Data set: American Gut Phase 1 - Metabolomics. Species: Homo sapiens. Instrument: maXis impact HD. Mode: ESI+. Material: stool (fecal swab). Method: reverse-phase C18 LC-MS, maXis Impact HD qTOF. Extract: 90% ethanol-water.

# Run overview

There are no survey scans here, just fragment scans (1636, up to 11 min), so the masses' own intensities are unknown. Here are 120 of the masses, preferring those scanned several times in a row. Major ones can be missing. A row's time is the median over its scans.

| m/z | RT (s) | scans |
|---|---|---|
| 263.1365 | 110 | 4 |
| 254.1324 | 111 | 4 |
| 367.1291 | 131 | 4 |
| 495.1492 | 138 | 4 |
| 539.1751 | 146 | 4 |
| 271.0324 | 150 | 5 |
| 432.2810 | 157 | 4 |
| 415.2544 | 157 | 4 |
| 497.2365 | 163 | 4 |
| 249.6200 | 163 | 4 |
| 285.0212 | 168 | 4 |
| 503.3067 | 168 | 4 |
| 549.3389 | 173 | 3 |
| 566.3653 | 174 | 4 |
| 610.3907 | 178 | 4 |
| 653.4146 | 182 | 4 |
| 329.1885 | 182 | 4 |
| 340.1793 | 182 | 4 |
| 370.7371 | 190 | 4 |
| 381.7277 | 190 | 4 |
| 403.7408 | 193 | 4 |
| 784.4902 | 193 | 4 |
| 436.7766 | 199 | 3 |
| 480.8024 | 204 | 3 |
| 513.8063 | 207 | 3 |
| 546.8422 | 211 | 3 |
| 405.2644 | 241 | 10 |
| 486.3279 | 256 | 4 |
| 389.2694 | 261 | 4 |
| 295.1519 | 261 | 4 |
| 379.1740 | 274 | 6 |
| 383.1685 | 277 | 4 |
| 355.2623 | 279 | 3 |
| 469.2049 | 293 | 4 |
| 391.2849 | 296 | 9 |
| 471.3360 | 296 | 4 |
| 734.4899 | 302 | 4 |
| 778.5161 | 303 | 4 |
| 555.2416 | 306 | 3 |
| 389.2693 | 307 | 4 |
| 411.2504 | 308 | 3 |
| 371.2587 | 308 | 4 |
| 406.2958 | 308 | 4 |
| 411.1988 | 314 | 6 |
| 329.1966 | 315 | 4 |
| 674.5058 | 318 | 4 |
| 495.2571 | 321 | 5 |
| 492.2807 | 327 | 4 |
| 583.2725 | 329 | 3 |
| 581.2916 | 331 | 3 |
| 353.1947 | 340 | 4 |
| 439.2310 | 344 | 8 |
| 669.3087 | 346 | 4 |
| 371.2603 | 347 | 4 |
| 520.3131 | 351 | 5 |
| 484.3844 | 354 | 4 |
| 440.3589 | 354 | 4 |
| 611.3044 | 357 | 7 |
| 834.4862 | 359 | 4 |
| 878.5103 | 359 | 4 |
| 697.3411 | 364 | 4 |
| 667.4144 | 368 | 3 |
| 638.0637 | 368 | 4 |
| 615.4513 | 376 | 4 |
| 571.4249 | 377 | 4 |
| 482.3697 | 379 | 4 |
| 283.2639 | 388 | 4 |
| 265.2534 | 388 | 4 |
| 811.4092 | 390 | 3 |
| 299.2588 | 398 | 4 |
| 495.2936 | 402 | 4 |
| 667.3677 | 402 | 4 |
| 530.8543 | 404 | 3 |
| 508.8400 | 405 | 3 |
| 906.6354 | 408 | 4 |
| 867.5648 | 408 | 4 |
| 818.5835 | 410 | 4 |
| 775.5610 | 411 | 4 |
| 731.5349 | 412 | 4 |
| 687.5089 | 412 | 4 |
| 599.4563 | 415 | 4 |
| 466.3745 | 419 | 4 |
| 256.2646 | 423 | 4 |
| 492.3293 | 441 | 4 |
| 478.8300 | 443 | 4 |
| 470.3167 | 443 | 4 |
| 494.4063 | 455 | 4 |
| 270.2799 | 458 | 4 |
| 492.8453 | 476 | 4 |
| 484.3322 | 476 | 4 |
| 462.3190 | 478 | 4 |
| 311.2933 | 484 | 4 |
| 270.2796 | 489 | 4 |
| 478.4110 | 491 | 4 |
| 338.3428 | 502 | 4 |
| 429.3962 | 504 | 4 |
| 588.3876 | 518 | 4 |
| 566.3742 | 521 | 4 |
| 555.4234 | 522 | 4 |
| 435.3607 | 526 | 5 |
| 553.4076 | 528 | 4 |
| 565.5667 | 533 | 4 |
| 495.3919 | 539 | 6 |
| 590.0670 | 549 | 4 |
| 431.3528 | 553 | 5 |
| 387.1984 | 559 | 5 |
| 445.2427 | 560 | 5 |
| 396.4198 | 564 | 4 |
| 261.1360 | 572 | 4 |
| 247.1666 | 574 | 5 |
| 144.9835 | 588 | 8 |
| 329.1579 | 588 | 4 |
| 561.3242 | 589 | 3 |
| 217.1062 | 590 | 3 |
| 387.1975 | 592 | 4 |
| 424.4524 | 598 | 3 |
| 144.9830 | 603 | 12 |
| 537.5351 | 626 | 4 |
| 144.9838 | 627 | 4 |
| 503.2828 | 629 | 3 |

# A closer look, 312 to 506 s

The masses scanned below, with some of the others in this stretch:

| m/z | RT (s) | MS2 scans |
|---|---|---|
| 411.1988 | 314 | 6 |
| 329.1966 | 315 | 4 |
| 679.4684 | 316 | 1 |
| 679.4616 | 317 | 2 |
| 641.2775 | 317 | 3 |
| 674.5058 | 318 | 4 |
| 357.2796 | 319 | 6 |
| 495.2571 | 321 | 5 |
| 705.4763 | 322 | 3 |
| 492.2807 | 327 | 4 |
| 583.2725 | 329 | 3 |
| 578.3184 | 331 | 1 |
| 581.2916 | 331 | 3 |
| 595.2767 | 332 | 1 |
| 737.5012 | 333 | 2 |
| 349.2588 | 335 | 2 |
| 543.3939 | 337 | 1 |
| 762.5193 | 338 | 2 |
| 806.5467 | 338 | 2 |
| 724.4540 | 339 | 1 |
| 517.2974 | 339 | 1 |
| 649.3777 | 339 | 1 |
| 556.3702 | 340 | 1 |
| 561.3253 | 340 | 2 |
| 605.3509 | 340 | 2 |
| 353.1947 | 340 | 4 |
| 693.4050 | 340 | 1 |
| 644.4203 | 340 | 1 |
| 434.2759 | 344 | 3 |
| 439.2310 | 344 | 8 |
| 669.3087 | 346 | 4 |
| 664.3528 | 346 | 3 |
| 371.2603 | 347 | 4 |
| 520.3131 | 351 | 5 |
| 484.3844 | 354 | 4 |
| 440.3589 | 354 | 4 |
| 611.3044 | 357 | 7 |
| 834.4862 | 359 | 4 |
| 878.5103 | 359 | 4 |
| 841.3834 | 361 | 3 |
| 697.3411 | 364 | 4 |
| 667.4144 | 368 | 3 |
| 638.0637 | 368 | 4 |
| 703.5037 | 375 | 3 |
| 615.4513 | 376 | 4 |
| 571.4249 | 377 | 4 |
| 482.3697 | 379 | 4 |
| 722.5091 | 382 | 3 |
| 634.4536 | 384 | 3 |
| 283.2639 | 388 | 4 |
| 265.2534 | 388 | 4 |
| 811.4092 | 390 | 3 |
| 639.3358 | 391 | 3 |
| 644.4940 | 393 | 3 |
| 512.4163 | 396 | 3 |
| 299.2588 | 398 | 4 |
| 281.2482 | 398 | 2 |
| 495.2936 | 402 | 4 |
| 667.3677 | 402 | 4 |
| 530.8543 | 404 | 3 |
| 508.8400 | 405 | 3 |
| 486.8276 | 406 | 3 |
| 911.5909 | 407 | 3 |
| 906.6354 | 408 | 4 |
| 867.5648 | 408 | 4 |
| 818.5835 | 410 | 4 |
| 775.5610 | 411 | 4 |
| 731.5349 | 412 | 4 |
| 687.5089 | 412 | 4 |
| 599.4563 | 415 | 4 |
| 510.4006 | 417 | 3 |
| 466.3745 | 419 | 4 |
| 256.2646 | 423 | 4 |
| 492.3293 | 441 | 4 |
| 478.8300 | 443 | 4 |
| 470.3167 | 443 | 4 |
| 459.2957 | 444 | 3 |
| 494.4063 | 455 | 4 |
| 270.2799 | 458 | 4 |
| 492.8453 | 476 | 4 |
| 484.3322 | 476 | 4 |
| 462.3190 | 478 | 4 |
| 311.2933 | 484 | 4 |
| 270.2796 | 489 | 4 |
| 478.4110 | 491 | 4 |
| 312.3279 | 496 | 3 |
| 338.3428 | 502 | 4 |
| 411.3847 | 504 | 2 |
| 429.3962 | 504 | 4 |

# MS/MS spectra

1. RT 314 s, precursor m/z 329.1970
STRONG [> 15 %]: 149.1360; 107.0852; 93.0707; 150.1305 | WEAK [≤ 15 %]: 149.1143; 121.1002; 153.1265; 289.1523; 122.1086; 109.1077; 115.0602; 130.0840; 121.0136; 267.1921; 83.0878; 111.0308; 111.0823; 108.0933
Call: Composition C17H29O6+; not identified further. A better scan would help confirm this. Much of the strong signal is not assigned to this ion.

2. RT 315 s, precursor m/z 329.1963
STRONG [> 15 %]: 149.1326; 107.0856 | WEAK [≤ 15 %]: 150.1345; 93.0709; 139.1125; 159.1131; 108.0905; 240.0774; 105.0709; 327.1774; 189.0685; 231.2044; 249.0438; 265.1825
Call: Composition C17H29O6+; not identified further. A better scan would help confirm this.
Peak assignments:
- m/z 107.0856 C8H11+
- m/z 149.1326 C11H17+ loss of C6H12O6

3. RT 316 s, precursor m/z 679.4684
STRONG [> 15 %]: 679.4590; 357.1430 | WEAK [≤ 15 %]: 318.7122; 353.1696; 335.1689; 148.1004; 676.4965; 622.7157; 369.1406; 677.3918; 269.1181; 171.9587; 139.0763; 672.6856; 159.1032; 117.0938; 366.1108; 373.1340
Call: Formula: undetermined. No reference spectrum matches.

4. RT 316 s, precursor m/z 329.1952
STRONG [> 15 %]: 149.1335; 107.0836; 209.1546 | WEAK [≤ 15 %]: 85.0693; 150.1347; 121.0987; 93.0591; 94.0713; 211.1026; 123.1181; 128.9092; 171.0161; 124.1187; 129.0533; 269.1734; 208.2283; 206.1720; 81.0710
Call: Composition C17H29O6+; not identified further. A better scan would help confirm this.

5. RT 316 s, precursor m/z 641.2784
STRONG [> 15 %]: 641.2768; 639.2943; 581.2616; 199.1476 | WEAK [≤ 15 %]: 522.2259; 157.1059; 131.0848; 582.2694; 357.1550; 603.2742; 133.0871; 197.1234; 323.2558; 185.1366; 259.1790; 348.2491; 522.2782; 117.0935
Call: Best ion formula, uncertain: C29H46NaO14+. A better scan would help confirm this.

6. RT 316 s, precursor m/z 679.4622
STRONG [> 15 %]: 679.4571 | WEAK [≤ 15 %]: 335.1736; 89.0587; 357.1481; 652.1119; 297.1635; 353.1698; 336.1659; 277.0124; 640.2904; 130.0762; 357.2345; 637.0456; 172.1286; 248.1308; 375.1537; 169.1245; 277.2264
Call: Best ion formula, uncertain: C33H68NaO12+. This ion alone may not settle the call.

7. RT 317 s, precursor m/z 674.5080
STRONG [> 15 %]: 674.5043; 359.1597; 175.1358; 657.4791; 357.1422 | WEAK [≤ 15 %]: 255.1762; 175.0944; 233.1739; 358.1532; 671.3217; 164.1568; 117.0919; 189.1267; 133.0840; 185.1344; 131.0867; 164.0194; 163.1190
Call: Best ion formula, uncertain: C33H72NO12+. A better scan would help confirm this.

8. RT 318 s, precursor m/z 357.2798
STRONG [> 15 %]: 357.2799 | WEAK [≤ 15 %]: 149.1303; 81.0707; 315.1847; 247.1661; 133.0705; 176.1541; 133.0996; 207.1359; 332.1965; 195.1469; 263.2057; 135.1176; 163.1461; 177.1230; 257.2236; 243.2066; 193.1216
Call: Best ion formula, uncertain: C24H37O2+.

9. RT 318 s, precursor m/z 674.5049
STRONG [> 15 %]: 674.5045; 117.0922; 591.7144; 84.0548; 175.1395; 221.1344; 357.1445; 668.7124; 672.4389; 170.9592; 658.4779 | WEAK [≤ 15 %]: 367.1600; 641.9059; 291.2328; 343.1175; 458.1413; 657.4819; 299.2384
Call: Best ion formula, uncertain: C33H72NO12+. A better scan would help confirm this.

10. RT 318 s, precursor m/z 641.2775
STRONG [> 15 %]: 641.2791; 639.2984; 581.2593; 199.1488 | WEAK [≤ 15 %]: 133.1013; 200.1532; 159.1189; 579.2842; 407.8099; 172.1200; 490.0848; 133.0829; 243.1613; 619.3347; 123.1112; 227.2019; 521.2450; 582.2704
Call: Best ion formula, uncertain: C29H46NaO14+. A better scan would help confirm this.

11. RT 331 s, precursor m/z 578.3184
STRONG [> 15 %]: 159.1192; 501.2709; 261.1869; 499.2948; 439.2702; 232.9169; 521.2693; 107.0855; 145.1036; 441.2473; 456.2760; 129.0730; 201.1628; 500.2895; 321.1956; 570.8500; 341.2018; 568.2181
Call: Best ion formula, uncertain: C27H48NO12+. A better scan would help confirm this.

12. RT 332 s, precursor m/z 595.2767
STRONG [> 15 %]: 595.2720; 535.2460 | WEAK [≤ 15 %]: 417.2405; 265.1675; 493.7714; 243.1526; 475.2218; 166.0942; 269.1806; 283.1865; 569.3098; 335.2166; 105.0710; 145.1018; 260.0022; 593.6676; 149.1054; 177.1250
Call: Best ion formula, uncertain: C30H43O12+. A better scan would help confirm this.

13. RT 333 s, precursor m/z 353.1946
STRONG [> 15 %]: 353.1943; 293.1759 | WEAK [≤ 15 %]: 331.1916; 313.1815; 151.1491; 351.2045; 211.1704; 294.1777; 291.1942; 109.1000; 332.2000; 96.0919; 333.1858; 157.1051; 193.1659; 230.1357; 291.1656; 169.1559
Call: Best ion formula, uncertain: C17H30NaO6+. A better scan would help confirm this.

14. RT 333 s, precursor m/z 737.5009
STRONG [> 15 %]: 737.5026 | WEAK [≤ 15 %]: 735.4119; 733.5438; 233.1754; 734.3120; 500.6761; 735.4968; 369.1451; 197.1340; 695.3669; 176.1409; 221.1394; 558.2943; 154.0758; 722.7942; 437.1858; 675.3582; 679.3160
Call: Composition C36H74NaO13+; not identified further. This ion alone may not settle the call.

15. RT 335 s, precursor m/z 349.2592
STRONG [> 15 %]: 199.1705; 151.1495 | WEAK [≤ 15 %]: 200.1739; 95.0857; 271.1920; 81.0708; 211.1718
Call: Best ion formula, uncertain: C18H37O6+. A better scan would help confirm this.

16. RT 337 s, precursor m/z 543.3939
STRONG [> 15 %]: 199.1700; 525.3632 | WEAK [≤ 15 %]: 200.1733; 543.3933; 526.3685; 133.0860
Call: Tentatively 2-Nonylquinolin-4(1h)-One, CCCCCCCCCc1cc(=O)c2ccccc2[nH]1 or a related isomer (C18H25NO, [2M+H]+). This ion alone may not settle the call.
Peak assignments:
- m/z 199.1700 C12H23O2+
- m/z 543.3933 C36H51N2O2+ precursor

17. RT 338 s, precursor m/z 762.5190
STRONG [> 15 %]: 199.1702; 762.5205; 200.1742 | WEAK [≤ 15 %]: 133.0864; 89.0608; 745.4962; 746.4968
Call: Best ion formula, uncertain: C36H76NO15+. This ion alone may not settle the call.

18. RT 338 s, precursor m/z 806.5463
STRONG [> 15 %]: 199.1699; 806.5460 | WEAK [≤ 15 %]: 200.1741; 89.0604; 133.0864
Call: [M+NH4]+ of C38H76O16, probably CCCCCCCCCC(=O)OCCOCCOCCOCCOCCOCCOCCOCCOCCOCCOCCOCCOCCOCCO.
Peak assignments:
- m/z 89.0604 C4H9O2+ (*CCOCCO)
- m/z 199.1699 C12H23O2+ (*CCOC(=O)CCCCCCCCC)
- m/z 806.5460 C38H80NO16+ precursor
Candidates for C38H76O16 [M+NH4]+, with the chance of each:
- 0.72 CCCCCCCCCC(=O)OCCOCCOCCOCCOCCOCCOCCOCCOCCOCCOCCOCCOCCOCCO
- 0.28 other

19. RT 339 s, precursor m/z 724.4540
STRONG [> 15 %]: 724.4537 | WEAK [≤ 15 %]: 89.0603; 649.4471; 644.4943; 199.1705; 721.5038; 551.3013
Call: Best ion formula, uncertain: C34H68NaO14+. The selected precursor is its M+1 isotope peak.

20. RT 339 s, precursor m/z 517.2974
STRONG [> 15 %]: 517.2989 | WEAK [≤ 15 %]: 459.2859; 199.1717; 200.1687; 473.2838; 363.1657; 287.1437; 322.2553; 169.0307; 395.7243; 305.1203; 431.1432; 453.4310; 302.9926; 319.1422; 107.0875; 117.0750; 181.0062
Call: Composition C24H46NaO10+; not identified further. This ion alone may not settle the call.

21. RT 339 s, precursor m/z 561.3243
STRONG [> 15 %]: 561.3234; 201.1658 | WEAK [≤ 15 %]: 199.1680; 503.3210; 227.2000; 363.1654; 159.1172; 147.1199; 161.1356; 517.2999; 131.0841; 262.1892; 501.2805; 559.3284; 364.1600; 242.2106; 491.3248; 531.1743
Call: Composition C26H50NaO11+; not identified further. A better scan would help confirm this.

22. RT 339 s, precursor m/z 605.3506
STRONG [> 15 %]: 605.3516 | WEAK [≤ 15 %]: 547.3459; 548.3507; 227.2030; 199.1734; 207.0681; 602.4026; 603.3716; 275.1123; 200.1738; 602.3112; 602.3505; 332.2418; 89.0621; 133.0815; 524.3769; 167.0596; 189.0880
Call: Composition C28H54NaO12+; not identified further. A better scan would help confirm this.

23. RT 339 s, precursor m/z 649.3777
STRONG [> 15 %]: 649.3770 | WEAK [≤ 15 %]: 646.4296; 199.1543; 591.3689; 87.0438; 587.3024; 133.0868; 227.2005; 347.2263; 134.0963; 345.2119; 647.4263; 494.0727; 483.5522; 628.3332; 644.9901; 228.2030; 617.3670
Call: Best ion formula, uncertain: C30H58NaO13+. A better scan would help confirm this.

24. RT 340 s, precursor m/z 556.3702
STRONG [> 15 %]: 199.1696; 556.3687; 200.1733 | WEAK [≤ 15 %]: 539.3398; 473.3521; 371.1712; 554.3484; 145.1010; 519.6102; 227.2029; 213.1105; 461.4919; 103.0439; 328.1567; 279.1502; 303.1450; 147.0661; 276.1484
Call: Tentatively CCCCCCCCCC(=O)OCCOCCOCCOCCOCCOCCOCCOCC(=O)O (C26H50O11, [M+NH4]+). A better scan would help confirm this.
Peak assignments:
- m/z 145.1010 C11H13+
- m/z 199.1696 C12H23O2+
- m/z 213.1105 C11H17O4+
- m/z 303.1450 C14H23O7+
- m/z 539.3398 C26H51O11+ loss of NH3
- m/z 556.3687 C26H54NO11+ precursor
Candidates for C26H50O11 [M+NH4]+, with the chance of each:
- 0.57 CCCCCCCCCC(=O)OCCOCCOCCOCCOCCOCCOCCOCC(=O)O
- 0.43 other

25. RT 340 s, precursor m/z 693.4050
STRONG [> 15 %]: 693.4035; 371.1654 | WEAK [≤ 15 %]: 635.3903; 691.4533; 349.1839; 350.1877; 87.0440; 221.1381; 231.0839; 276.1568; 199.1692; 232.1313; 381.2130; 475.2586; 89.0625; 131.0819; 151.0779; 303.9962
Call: Best ion formula, uncertain: C32H62NaO14+. This ion alone may not settle the call.
Peak assignments:
- m/z 87.0440 C4H7O2+
- m/z 199.1692 C12H23O2+
- m/z 221.1381 C10H21O5+
- m/z 231.0839 C8H16NaO6+
- m/z 350.1877 C23H26O3+•
- m/z 381.2130 C17H33O9+
- m/z 693.4035 C32H62NaO14+ precursor

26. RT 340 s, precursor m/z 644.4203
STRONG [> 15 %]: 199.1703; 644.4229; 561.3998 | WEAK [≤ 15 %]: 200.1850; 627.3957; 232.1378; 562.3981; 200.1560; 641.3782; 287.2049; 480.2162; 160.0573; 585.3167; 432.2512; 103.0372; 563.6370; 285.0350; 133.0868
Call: Best ion formula, uncertain: C30H62NO13+.

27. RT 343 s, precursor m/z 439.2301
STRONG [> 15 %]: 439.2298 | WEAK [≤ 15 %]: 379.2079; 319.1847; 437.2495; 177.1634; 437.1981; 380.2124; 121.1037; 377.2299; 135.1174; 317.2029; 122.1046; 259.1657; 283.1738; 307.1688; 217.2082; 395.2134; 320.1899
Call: Best ion formula, uncertain: C21H36NaO8+. A better scan would help confirm this.
Peak assignments:
- m/z 135.1174 C10H15+
- m/z 177.1634 C13H21+
- m/z 259.1657 C15H24NaO2+ loss of C6H12O6
- m/z 283.1738 C12H27O7+ loss of C9H9NaO
- m/z 377.2299 C20H34NaO5+ loss of CH2O3
- m/z 379.2079 C19H32NaO6+ loss of C2H4O2
- m/z 439.2298 C21H36NaO8+ precursor

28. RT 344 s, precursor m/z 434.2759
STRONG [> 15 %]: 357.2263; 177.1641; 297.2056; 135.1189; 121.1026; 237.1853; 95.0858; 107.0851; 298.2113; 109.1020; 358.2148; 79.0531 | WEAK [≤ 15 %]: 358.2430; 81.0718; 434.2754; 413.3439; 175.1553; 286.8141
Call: C21H40NO8+; most likely C21H36O8 as [M+NH4]+. No structure assigned.
Peak assignments:
- m/z 79.0531 C6H7+
- m/z 95.0858 C7H11+
- m/z 107.0851 C8H11+
- m/z 109.1020 C8H13+
- m/z 177.1641 C13H21+
- m/z 237.1853 C15H25O2+ loss of C6H15NO6
- m/z 297.2056 C17H29O4+ loss of C4H11NO4
- m/z 357.2263 C19H33O6+ loss of C2H7NO2
- m/z 434.2754 C21H40NO8+ precursor
Candidates for C21H36O8 [M+NH4]+, with the chance of each:
- 0.07 [7-acetyloxy-4,4-bis(3-acetyloxypropyl)heptyl] acetate, CC(=O)OCCCC(CCCOC(C)=O)(CCCOC(C)=O)CCCOC(C)=O
- 0.05 [(2S,3S,4R)-2,3,4-triacetyloxytridecyl] acetate, CCCCCCCCCC(OC(C)=O)C(OC(C)=O)C(COC(C)=O)OC(C)=O
- 0.88 other

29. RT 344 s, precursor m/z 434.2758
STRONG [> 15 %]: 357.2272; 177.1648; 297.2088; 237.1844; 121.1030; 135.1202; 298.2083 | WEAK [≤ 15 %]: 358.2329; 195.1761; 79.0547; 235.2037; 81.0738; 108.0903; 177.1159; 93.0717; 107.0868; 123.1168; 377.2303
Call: Composition C21H40NO8+; not identified further. A better scan would help confirm this.
Peak assignments:
- m/z 79.0547 C6H7+
- m/z 123.1168 C9H15+
- m/z 235.2037 C16H27O+ loss of C5H13NO7
- m/z 237.1844 C15H25O2+ loss of C6H15NO6
- m/z 297.2088 C20H27NO+•
- m/z 357.2272 C19H33O6+ loss of C2H7NO2

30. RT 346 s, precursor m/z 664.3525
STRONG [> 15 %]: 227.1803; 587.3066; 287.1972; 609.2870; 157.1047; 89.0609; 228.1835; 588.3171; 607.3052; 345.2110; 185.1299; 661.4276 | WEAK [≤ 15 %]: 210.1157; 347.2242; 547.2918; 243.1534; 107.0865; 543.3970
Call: Best ion formula, uncertain: C31H54NO14+. This ion alone may not settle the call.

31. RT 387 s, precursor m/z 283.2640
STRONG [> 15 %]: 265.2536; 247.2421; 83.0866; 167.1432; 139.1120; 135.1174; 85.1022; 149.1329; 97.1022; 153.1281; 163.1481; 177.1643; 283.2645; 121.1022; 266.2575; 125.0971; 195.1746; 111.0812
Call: Composition C18H35O2+; not identified further.
Peak assignments:
- m/z 135.1174 C10H15+
- m/z 139.1120 C9H15O+ loss of C9H20O
- m/z 149.1329 C11H17+
- m/z 167.1432 C11H19O+ loss of C7H16O
- m/z 195.1746 C13H23O+ loss of C5H12O
- m/z 247.2421 C18H31+ loss of 2 H2O
- m/z 265.2536 C18H33O+ loss of H2O
- m/z 283.2645 C18H35O2+ precursor

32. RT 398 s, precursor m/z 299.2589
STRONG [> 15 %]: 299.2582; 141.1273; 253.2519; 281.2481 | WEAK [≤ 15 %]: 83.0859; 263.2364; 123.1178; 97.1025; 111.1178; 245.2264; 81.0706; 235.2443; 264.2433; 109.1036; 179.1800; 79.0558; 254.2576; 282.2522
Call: Composition C18H35O3+; not identified further.
Peak assignments:
- m/z 81.0706 C6H9+
- m/z 83.0859 C6H11+
- m/z 141.1273 C9H17O+ loss of C9H18O2
- m/z 179.1800 C13H23+ loss of C5H12O3
- m/z 245.2264 C18H29+ loss of 3 H2O
- m/z 253.2519 C17H33O+ loss of CH2O2
- m/z 263.2364 C18H31O+ loss of 2 H2O
- m/z 281.2481 C18H33O2+ loss of H2O
- m/z 299.2582 C18H35O3+ precursor

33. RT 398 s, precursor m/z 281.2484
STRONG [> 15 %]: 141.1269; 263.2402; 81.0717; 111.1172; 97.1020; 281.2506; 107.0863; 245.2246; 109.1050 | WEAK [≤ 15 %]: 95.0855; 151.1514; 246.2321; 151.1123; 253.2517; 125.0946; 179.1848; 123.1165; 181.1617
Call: Composition C18H33O2+; not identified further.
Peak assignments:
- m/z 95.0855 C7H11+ loss of C11H22O2
- m/z 107.0863 C8H11+ loss of C10H22O2
- m/z 111.1172 C8H15+ loss of C10H18O2
- m/z 123.1165 C9H15+ loss of C9H18O2
- m/z 141.1269 C9H17O+ loss of C9H16O
- m/z 151.1123 C10H15O+ loss of C8H18O
- m/z 245.2246 C18H29+ loss of 2 H2O
- m/z 253.2517 C17H33O+ loss of CO

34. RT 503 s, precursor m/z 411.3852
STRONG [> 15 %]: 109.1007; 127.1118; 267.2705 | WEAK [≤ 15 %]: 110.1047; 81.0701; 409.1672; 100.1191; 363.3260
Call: Composition C26H51O3+; not identified further.
Peak assignments:
- m/z 81.0701 C6H9+
- m/z 109.1007 C8H13+
- m/z 127.1118 C8H15O+
- m/z 363.3260 C24H43O2+

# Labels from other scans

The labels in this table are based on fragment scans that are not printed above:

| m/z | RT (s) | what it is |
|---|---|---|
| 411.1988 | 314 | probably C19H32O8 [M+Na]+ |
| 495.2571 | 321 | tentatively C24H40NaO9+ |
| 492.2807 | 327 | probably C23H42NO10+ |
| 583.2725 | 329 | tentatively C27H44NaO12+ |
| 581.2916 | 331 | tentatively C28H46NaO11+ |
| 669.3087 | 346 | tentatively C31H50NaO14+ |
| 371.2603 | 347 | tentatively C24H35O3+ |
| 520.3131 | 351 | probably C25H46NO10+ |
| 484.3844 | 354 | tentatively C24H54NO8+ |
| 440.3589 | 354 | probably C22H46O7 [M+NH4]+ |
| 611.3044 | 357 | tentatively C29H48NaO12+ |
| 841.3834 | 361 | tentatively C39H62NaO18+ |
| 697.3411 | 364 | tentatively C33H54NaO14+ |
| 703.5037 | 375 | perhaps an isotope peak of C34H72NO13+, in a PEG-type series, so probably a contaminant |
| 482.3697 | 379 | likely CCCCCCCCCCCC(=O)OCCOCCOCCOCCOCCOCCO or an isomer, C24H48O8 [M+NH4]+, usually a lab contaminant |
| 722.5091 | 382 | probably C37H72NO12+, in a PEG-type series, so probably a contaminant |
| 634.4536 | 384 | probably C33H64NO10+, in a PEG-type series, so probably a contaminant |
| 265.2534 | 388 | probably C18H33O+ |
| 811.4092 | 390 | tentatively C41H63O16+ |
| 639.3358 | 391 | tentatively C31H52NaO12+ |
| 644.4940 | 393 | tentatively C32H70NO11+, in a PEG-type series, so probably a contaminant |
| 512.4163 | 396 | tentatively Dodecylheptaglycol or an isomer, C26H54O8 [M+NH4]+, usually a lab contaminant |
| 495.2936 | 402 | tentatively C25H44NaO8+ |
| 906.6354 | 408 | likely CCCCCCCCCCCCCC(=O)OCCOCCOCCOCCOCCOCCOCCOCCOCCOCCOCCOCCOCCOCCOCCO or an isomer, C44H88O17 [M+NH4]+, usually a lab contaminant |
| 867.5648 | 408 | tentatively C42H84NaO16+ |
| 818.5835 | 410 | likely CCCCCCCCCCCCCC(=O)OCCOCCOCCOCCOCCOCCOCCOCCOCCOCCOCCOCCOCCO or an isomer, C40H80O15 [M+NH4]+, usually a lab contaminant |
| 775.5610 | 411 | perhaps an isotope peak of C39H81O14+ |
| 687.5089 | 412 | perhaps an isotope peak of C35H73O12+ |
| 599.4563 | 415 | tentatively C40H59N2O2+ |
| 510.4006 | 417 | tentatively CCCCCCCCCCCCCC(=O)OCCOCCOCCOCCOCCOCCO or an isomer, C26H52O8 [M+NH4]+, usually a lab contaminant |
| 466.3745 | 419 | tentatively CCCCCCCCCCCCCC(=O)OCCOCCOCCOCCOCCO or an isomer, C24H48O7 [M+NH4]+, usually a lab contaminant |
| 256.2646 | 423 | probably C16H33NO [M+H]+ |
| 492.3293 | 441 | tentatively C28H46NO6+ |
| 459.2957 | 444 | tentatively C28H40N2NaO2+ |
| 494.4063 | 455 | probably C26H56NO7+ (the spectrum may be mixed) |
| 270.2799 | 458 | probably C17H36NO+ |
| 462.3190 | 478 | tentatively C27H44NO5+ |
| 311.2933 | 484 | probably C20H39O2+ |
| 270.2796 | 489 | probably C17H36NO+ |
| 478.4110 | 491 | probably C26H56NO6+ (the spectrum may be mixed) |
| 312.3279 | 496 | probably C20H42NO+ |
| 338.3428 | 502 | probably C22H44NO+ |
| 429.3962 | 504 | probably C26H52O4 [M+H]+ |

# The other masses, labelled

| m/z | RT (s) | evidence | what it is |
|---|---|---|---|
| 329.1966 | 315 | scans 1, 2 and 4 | probably C17H29O6+ (the spectrum may be mixed) |
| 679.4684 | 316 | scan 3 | unknown |
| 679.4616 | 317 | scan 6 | tentatively C33H68NaO12+ |
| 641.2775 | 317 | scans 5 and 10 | tentatively C29H46NaO14+ |
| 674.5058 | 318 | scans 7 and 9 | tentatively C33H72NO12+ |
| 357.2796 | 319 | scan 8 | tentatively C24H37O2+ |
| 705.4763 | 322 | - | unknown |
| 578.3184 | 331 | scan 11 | tentatively C27H48NO12+ |
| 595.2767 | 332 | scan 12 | tentatively C30H43O12+ |
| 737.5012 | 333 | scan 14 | probably C36H74NaO13+ |
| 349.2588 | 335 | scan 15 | tentatively C18H37O6+ |
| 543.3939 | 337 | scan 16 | tentatively 2-Nonylquinolin-4(1h)-One or an isomer, C18H25NO [2M+H]+ |
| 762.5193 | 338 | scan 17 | tentatively C36H76NO15+ |
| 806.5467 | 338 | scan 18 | likely CCCCCCCCCC(=O)OCCOCCOCCOCCOCCOCCOCCOCCOCCOCCOCCOCCOCCOCCO, C38H76O16 [M+NH4]+, usually a lab contaminant |
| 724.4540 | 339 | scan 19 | perhaps an isotope peak of C34H68NaO14+ |
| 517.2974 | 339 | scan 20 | probably C24H46NaO10+, in a PEG-type series, so probably a contaminant |
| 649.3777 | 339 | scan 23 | tentatively C30H58NaO13+, in a PEG-type series, so probably a contaminant |
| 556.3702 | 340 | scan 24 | tentatively CCCCCCCCCC(=O)OCCOCCOCCOCCOCCOCCOCCOCC(=O)O, C26H50O11 [M+NH4]+, usually a lab contaminant |
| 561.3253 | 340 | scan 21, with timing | probably [M+Na]+ of the molecule that gives 556.3702 (tentatively CCCCCCCCCC(=O)OCCOCCOCCOCCOCCOCCOCCOCC(=O)O), usually a lab contaminant |
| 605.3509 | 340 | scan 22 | probably C28H54NaO12+, in a PEG-type series, so probably a contaminant |
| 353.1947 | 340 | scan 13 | tentatively C17H30NaO6+ |
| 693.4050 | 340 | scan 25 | tentatively C32H62NaO14+, in a PEG-type series, so probably a contaminant |
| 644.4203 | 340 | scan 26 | tentatively C30H62NO13+ |
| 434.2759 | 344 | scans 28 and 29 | probably C21H36O8 [M+NH4]+ |
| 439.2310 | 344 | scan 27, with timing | probably [M+Na]+ of the molecule that gives 434.2759 (C21H36O8) |
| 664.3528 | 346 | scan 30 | tentatively C31H54NO14+ |
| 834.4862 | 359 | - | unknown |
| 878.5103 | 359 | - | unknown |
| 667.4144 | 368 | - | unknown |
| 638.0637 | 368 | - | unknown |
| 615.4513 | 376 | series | probably an ethoxylated polymer, in a series 44.026 Da apart in neutral mass |
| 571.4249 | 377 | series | probably an ethoxylated polymer, in a series 44.026 Da apart in neutral mass |
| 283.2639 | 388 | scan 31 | C18H35O2+ |
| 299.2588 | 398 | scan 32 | C18H35O3+ |
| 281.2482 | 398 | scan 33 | C18H33O2+ |
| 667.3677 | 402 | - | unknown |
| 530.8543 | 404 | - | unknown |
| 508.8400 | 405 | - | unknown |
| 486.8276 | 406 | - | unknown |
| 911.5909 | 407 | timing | probably [M+Na]+ of the molecule that gives 906.6354 (C44H88O17), usually a lab contaminant |
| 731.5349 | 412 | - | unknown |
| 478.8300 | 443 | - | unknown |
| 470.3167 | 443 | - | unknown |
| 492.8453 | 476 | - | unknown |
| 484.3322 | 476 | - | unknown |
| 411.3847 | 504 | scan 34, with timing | probably [M+H-H2O]+ of the molecule that gives 429.3962 (C26H52O4) |

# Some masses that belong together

- At 340 s, 2 masses probably come from one molecule, tentatively CCCCCCCCCC(=O)OCCOCCOCCOCCOCCOCCOCCOCC(=O)O (C26H50O11), usually a lab contaminant: 556.3702 [M+NH4]+ and 561.3253 [M+Na]+.
- At 344 s, 2 masses probably come from one molecule, C21H36O8: 434.2759 [M+NH4]+ and 439.2310 [M+Na]+.
- At 408 s, 2 masses probably come from one molecule, likely CCCCCCCCCCCCCC(=O)OCCOCCOCCOCCOCCOCCOCCOCCOCCOCCOCCOCCOCCOCCOCCO or an isomer (C44H88O17), usually a lab contaminant: 906.6354 [M+NH4]+ and 911.5909 [M+Na]+.
- At 504 s, 2 masses probably come from one molecule, C26H52O4: 429.3962 [M+H]+ and 411.3847 [M+H-H2O]+.